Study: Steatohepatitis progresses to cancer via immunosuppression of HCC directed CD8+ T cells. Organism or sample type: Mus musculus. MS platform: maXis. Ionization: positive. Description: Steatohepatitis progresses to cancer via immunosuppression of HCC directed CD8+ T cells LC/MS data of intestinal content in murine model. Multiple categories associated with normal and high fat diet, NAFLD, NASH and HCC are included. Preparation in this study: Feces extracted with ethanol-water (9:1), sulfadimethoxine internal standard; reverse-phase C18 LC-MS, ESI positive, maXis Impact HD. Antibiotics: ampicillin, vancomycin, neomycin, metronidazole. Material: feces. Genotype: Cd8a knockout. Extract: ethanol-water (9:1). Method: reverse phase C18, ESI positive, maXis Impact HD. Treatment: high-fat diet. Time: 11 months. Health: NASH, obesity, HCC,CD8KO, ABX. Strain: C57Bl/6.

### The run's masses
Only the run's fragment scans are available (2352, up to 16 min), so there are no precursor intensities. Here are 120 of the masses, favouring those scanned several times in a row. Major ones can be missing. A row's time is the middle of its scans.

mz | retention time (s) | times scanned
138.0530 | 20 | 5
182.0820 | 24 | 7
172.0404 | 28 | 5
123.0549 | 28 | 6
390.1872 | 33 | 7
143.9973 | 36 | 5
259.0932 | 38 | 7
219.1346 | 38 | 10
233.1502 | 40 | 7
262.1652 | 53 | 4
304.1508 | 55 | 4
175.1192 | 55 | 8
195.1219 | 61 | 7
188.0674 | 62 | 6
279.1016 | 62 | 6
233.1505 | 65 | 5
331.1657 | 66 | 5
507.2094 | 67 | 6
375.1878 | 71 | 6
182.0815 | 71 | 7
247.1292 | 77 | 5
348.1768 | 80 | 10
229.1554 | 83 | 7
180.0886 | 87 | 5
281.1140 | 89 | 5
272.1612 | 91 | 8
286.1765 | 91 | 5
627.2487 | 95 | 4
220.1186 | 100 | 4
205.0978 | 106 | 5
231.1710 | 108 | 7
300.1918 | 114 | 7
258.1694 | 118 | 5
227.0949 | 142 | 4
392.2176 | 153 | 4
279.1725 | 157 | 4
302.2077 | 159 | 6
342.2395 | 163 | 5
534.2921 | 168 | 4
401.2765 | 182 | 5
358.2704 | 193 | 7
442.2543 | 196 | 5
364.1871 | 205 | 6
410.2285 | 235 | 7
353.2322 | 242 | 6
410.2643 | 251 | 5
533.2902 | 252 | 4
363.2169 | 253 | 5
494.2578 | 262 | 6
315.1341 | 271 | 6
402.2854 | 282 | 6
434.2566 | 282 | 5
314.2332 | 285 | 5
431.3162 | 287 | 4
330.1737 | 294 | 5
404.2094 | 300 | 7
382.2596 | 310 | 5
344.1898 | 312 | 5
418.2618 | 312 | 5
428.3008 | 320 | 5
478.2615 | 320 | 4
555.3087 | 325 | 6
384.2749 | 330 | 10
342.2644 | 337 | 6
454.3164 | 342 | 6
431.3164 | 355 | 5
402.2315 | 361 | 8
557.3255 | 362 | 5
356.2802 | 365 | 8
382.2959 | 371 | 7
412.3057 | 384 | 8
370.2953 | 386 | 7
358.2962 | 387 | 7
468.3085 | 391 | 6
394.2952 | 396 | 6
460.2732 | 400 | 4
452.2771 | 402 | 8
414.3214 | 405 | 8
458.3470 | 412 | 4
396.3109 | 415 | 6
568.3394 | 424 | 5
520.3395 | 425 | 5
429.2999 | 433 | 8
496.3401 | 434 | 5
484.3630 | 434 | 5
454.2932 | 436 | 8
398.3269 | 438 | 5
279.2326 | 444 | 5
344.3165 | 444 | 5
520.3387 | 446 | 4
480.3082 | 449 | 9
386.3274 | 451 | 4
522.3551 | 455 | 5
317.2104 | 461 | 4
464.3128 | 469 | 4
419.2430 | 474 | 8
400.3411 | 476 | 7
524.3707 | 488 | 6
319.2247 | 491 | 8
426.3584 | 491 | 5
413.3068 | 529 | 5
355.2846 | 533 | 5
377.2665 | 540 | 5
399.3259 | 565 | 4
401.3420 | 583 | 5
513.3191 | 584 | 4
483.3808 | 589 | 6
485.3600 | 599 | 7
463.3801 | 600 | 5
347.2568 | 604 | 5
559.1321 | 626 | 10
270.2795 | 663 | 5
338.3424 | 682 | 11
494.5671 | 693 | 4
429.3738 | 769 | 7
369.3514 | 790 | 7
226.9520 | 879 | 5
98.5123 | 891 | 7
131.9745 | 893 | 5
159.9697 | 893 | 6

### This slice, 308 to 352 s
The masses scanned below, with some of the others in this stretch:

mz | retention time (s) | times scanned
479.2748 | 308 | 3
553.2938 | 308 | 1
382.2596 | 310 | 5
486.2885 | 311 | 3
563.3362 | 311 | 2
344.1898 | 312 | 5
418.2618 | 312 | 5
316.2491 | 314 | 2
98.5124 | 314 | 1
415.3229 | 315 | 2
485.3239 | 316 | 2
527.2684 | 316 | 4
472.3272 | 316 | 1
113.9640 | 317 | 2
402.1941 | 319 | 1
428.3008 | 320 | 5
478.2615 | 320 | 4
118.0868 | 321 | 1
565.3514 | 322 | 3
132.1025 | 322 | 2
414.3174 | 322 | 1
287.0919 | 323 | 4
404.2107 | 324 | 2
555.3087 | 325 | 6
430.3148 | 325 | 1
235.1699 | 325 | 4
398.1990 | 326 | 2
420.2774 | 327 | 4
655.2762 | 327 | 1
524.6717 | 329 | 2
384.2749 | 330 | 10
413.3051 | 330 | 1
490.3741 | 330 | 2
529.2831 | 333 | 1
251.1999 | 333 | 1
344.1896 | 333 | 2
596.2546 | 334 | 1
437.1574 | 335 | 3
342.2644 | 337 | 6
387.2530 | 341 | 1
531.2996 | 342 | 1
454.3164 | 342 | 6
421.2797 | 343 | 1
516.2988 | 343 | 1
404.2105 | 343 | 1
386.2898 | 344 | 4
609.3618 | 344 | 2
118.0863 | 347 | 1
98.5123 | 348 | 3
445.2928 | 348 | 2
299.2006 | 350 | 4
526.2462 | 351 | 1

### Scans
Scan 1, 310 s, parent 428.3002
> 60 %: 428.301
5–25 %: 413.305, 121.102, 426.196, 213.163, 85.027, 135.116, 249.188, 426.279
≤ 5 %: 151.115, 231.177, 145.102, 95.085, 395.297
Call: Best ion formula, uncertain: C23H42NO6+. A better scan would help confirm this.

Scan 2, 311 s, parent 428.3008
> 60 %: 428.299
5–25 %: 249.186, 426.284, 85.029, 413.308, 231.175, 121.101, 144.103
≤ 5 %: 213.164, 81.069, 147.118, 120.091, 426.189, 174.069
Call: Fragments are those of a acylcarnitine. Mass fits CAR 16:2;O2, C23H41NO6, as [M+H]+.
Fragment ions: 428.299: C23H42NO6+ precursor; 249.186: C16H25O2+; 231.175: C16H23O+; 213.164: C16H21+; 147.118: C11H15+; 144.103: C7H14NO2+; 121.101: C9H13+; 85.029: C4H5O2+; 81.069: C6H9+

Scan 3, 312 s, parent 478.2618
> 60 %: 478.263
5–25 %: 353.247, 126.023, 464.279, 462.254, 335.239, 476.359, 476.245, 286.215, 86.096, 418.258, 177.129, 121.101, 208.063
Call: Best ion formula, uncertain: C26H40NO5S+. (p = 0.63).
Fragment ions: 478.263: C26H40NO5S+ precursor; 286.215: C19H28NO+; 208.063: C7H14NO4S+; 126.023: C2H8NO3S+; 121.101: C9H13+; 86.096: C5H12N+

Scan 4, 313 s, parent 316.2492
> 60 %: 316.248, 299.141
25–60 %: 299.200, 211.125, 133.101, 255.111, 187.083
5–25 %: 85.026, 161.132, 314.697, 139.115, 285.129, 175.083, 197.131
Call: Best ion formula, uncertain: C17H34NO4+. A better scan would help confirm this. Some main peaks are unassigned, so the spectrum may be mixed.

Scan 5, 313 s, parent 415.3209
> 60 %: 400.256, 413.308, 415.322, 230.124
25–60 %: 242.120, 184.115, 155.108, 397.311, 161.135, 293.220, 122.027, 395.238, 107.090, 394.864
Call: Best ion formula, uncertain: C27H43O3+. Some main peaks are unassigned, so the spectrum may be mixed.

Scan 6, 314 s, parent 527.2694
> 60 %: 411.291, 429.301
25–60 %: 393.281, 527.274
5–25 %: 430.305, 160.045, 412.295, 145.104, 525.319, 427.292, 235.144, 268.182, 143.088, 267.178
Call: Best ion formula, uncertain: C27H43O8S+. A better scan would help confirm this. (p = 0.83).
Fragment ions: 429.301: C27H41O4+ loss of H2O4S; 427.292: C24H43O4S+ loss of C3O4; 411.291: C24H43O3S+; 145.104: C8H17S+; 143.088: C8H15S+

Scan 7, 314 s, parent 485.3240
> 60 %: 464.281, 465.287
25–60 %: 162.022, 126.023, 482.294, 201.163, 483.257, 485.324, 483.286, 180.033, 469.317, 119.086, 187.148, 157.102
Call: Best ion formula, uncertain: C30H45O5+. A better scan would help confirm this. Some main peaks are unassigned, so the spectrum may be mixed.

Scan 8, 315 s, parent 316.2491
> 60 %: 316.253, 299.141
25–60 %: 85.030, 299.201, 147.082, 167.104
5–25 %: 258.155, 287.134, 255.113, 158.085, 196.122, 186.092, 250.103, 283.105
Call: Small ions: 85.030 C4H5O2+.

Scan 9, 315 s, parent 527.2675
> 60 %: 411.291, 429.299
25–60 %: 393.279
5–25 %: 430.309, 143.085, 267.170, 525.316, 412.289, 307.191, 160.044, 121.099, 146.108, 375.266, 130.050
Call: Best ion formula, uncertain: C27H43O8S+. (p = 0.60).
Fragment ions: 429.299: C27H41O4+ loss of H2O4S; 411.291: C24H43O3S+; 393.279: C24H41O2S+; 143.085: C11H11+; 121.099: C9H13+

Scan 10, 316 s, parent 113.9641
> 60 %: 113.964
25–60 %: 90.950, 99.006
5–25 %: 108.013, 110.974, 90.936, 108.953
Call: Reads as inorganic or metal-containing ion. A better scan would help confirm this. (p = 0.76)

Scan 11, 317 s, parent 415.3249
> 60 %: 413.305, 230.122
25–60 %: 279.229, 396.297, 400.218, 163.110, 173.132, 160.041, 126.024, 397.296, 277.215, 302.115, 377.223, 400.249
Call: Best ion formula, uncertain: C27H43O3+. A better scan would help confirm this. Some main peaks are unassigned, so the spectrum may be mixed.

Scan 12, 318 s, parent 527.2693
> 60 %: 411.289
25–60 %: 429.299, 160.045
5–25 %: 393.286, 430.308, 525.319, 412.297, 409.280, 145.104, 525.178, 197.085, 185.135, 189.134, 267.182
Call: C27H43O8S+; most likely C27H42O8S as [M+H]+. No structure assigned. A better scan would help confirm this. (p = 0.74).
Fragment ions: 429.299: C27H41O4+ loss of H2O4S; 411.289: C24H43O3S+; 267.182: C12H27O6+; 197.085: C7H17O4S+; 185.135: C11H21S+; 145.104: C8H17S+

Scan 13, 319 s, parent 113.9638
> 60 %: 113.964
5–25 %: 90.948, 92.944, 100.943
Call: Reads as inorganic or metal-containing ion. A better scan would help confirm this. (p = 0.77)

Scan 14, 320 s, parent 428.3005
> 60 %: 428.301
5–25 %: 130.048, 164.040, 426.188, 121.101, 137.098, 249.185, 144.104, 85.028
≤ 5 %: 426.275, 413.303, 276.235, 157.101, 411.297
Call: [M+H]+ of CAR 16:2;O2, C23H41NO6 (rule-based lipid annotation). The places of the oxygens and of any double bond are not determined.
Fragment ions: 428.301: C23H42NO6+ precursor; 276.235: C18H30NO+; 249.185: C16H25O2+; 157.101: C12H13+; 121.101: C9H13+; 85.028: C4H5O2+

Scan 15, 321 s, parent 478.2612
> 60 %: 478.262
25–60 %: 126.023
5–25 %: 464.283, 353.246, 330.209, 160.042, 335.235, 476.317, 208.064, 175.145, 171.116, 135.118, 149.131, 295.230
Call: Composition C26H40NO5S+; not identified further. A better scan would help confirm this. (p = 0.92).
Fragment ions: 478.262: C26H40NO5S+ precursor; 353.246: C24H33O2+; 335.235: C24H31O+; 208.064: C7H14NO4S+; 171.116: C13H15+; 160.042: C6H10NO2S+; 149.131: C11H17+; 135.118: C10H15+; 126.023: C2H8NO3S+

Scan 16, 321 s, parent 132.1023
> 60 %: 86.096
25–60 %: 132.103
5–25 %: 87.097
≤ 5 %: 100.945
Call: C6H14NO2+; most likely C6H13NO2 as [M+H]+. No structure assigned. (p = 0.97). Class: Carboxylic acids and derivatives.
Fragment ions: 132.103: C6H14NO2+ precursor; 86.096: C5H12N+ loss of CH2O2
Candidates for C6H13NO2 [M+H]+, with the chance of each: 34% Leucine, CC(C)CC(N)C(=O)O; 66% something else

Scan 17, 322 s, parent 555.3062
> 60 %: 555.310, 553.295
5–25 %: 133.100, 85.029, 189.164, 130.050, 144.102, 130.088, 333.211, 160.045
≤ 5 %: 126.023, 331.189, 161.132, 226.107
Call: Candidate ion formulas, none certain: C31H43N2O7+, score 0.52. The first would be C31H42N2O7 as [M+H]+. Assuming C31H43N2O7+: fragment formulas: 226.107 C11H16NO4+, 189.164 C14H21+, 161.132 C12H17+, 144.102 C7H14NO2+, 133.100 C10H13+, 130.088 C6H12NO2+, 130.050 C5H8NO3+, 85.029 C4H5O2+.

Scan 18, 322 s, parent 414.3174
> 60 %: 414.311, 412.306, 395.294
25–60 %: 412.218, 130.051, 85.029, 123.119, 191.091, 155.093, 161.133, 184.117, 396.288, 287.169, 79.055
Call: Small ions: 161.133 C12H17+, 85.029 C4H5O2+, 79.055 C6H7+.

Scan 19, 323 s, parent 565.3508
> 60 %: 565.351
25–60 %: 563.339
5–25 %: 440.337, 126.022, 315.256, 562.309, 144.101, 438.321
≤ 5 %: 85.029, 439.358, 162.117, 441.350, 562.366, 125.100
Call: C27H53N2O8S+; most likely C27H52N2O8S as [M+H]+. No structure assigned. A better scan would help confirm this. (p = 0.87).
Fragment ions: 565.351: C27H53N2O8S+ precursor; 441.350: C25H49N2O2S+; 440.337: C25H46NO5+; 315.256: C18H35O4+; 144.101: C7H14NO2+; 126.022: C2H8NO3S+; 85.029: C4H5O2+
Candidates for C27H52N2O8S [M+H]+, with the chance of each: 18% C[N+](C)(C)CC(CC(=O)[O-])OC(=O)CCCCCCCCCCCCCCCCC(=O)NCCS(=O)(=O)O (in silico); 82% something else

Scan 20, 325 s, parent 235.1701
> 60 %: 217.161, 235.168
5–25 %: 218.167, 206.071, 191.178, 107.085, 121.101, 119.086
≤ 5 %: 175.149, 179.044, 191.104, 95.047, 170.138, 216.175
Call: [M+H]+ of C15H22O2; a weak lead is Valerenic acid, CC(=CC1CCC(C)C2CCC(C)=C12)C(=O)O or something close to it. (p = 0.54).
Fragment ions: 235.168: C15H23O2+ precursor; 217.161: C15H21O+ loss of H2O; 191.178: C14H23+ loss of CO2; 175.149: C13H19+ loss of C2H4O2; 121.101: C9H13+; 119.086: C9H11+; 107.085: C8H11+
Candidates for C15H22O2 [M+H]+, with the chance of each: 41% Valerenic acid, CC(=CC1CCC(C)C2CCC(C)=C12)C(=O)O; 59% something else

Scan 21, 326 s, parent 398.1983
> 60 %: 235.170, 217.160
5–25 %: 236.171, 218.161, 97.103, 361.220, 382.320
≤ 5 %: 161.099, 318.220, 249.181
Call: Best ion formula, uncertain: C20H32NO5S+. (p = 0.67).
Fragment ions: 235.170: C15H23O2+; 161.099: C8H17OS+

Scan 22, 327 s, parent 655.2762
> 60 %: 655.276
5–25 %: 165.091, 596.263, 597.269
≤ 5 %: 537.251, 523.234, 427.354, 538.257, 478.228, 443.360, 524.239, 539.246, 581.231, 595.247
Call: Best ion formula, uncertain: C33H44NaO12+. A better scan would help confirm this. (p = 0.60).
Fragment ions: 655.276: C33H44NaO12+ precursor; 595.247: C31H40NaO10+ loss of C2H4O2; 581.231: C30H38NaO10+ loss of C3H6O2; 165.091: C10H13O2+

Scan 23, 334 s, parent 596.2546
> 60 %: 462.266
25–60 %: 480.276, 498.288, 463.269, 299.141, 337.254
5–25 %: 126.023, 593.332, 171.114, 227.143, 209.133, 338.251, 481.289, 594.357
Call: [M+H]+ of C26H45NO10S2; a weak lead is 3-Sulfocholyltaurine, CC(CCC(=O)NCCS(=O)(=O)O)C1CCC2C3C(O)CC4CC(OS(=O)(=O)O)CCC4(C)C3CC(O)C12C or something close to it. (p = 0.51).
Fragment ions: 498.288: C26H44NO6S+ loss of H2O4S; 299.141: C22H19O+; 227.143: C16H19O+; 209.133: C16H17+; 126.023: C2H8NO3S+
Candidates for C26H45NO10S2 [M+H]+, with the chance of each: 32% 3-Sulfocholyltaurine, CC(CCC(=O)NCCS(=O)(=O)O)C1CCC2C3C(O)CC4CC(OS(=O)(=O)O)CCC4(C)C3CC(O)C12C; 7% CC(CCC(=O)NCCS(=O)(=O)O)C1CCC2C3C(OS(=O)(=O)O)CC4CC(O)CCC4(C)C3CC(O)C12C; 3% CC(CCC(=O)NCCS(=O)(=O)O)C1CCC2C3C(OS(=O)(=O)O)C(O)C4CC(O)CCC4(C)C3CCC12C; 58% something else

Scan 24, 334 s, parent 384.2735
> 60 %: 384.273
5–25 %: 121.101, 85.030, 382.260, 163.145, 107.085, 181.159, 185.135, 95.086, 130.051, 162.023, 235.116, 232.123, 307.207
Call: Best ion formula, uncertain: C21H38NO5+.

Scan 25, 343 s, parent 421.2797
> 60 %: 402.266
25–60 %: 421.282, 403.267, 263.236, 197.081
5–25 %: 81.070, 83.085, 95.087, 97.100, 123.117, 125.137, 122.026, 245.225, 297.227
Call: Small ions: 97.100 C7H13+, 83.085 C6H11+, 81.070 C6H9+. Candidate ion formulas, none certain: C22H37N4O4+, score 0.15.

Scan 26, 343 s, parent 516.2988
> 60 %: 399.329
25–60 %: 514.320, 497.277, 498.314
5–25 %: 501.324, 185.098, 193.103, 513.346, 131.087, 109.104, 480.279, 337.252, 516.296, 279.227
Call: Best ion formula, uncertain: C26H46NO7S+.

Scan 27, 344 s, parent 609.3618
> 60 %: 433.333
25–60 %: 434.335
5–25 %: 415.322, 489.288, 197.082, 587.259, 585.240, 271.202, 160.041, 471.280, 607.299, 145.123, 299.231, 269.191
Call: Best ion formula, uncertain: C33H53O10+. (p = 0.80).
Fragment ions: 489.288: C28H41O7+; 433.333: C27H45O4+; 415.322: C27H43O3+; 269.191: C19H25O+; 197.082: C10H13O4+; 145.123: C8H17O2+

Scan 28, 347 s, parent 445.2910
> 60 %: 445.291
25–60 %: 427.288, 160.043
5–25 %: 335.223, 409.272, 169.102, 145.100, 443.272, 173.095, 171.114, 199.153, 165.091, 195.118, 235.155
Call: Best ion formula, uncertain: C27H41O5+. A better scan would help confirm this.

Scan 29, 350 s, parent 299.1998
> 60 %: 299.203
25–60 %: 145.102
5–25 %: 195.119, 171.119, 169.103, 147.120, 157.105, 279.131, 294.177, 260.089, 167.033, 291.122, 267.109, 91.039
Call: Best ion formula, uncertain: C20H27O2+. A better scan would help confirm this.

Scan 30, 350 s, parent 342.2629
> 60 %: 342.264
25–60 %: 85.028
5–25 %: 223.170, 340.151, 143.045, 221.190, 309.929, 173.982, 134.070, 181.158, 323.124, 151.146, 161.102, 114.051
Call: Best ion formula, uncertain: C19H36NO4+. A better scan would help confirm this.

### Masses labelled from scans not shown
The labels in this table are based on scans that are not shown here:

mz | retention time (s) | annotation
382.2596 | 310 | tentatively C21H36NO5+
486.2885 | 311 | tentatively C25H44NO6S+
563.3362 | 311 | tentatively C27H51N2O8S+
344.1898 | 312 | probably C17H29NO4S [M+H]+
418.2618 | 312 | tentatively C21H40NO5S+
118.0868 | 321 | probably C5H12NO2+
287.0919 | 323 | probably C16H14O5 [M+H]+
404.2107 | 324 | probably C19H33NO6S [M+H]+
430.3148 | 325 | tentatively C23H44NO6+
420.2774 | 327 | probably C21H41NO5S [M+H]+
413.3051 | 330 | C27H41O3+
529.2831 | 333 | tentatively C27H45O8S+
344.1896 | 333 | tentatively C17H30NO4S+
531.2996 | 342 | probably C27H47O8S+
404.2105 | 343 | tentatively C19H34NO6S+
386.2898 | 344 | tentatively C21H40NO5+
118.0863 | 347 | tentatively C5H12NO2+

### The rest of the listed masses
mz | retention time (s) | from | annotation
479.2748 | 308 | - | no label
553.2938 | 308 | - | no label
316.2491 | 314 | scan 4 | tentatively C17H34NO4+ (the spectrum may be mixed)
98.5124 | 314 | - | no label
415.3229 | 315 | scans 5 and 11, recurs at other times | tentatively C27H43O3+ (the spectrum may be mixed) (perhaps background, or a peak's tail)
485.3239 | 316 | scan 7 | tentatively C30H45O5+ (the spectrum may be mixed)
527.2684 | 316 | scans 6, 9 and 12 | probably C27H42O8S [M+H]+
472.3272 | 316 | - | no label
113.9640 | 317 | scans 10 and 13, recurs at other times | probably an inorganic or metal-containing ion (perhaps background, or a peak's tail)
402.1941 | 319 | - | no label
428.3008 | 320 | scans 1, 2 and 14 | CAR 16:2;O2, C23H41NO6 [M+H]+
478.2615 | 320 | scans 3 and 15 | tentatively C26H40NO5S+
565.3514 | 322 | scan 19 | probably C27H52N2O8S [M+H]+
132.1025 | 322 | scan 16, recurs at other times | probably C6H13NO2 [M+H]+ (perhaps background, or a peak's tail)
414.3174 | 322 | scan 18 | no label
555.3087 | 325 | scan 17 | no label
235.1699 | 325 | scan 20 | tentatively Valerenic acid or an isomer, C15H22O2 [M+H]+
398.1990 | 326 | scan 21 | tentatively C20H32NO5S+
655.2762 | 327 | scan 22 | tentatively C33H44NaO12+
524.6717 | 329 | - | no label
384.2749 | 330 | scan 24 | tentatively C21H38NO5+
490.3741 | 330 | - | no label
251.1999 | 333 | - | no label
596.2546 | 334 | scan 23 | tentatively 3-Sulfocholyltaurine or an isomer, C26H45NO10S2 [M+H]+
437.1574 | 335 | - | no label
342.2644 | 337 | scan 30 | tentatively C19H36NO4+
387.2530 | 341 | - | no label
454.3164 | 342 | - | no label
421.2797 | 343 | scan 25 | no label
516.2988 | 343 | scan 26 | tentatively C26H46NO7S+
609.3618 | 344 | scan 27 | tentatively C33H53O10+
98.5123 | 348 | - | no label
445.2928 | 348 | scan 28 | tentatively C27H41O5+
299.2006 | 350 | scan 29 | tentatively C20H27O2+
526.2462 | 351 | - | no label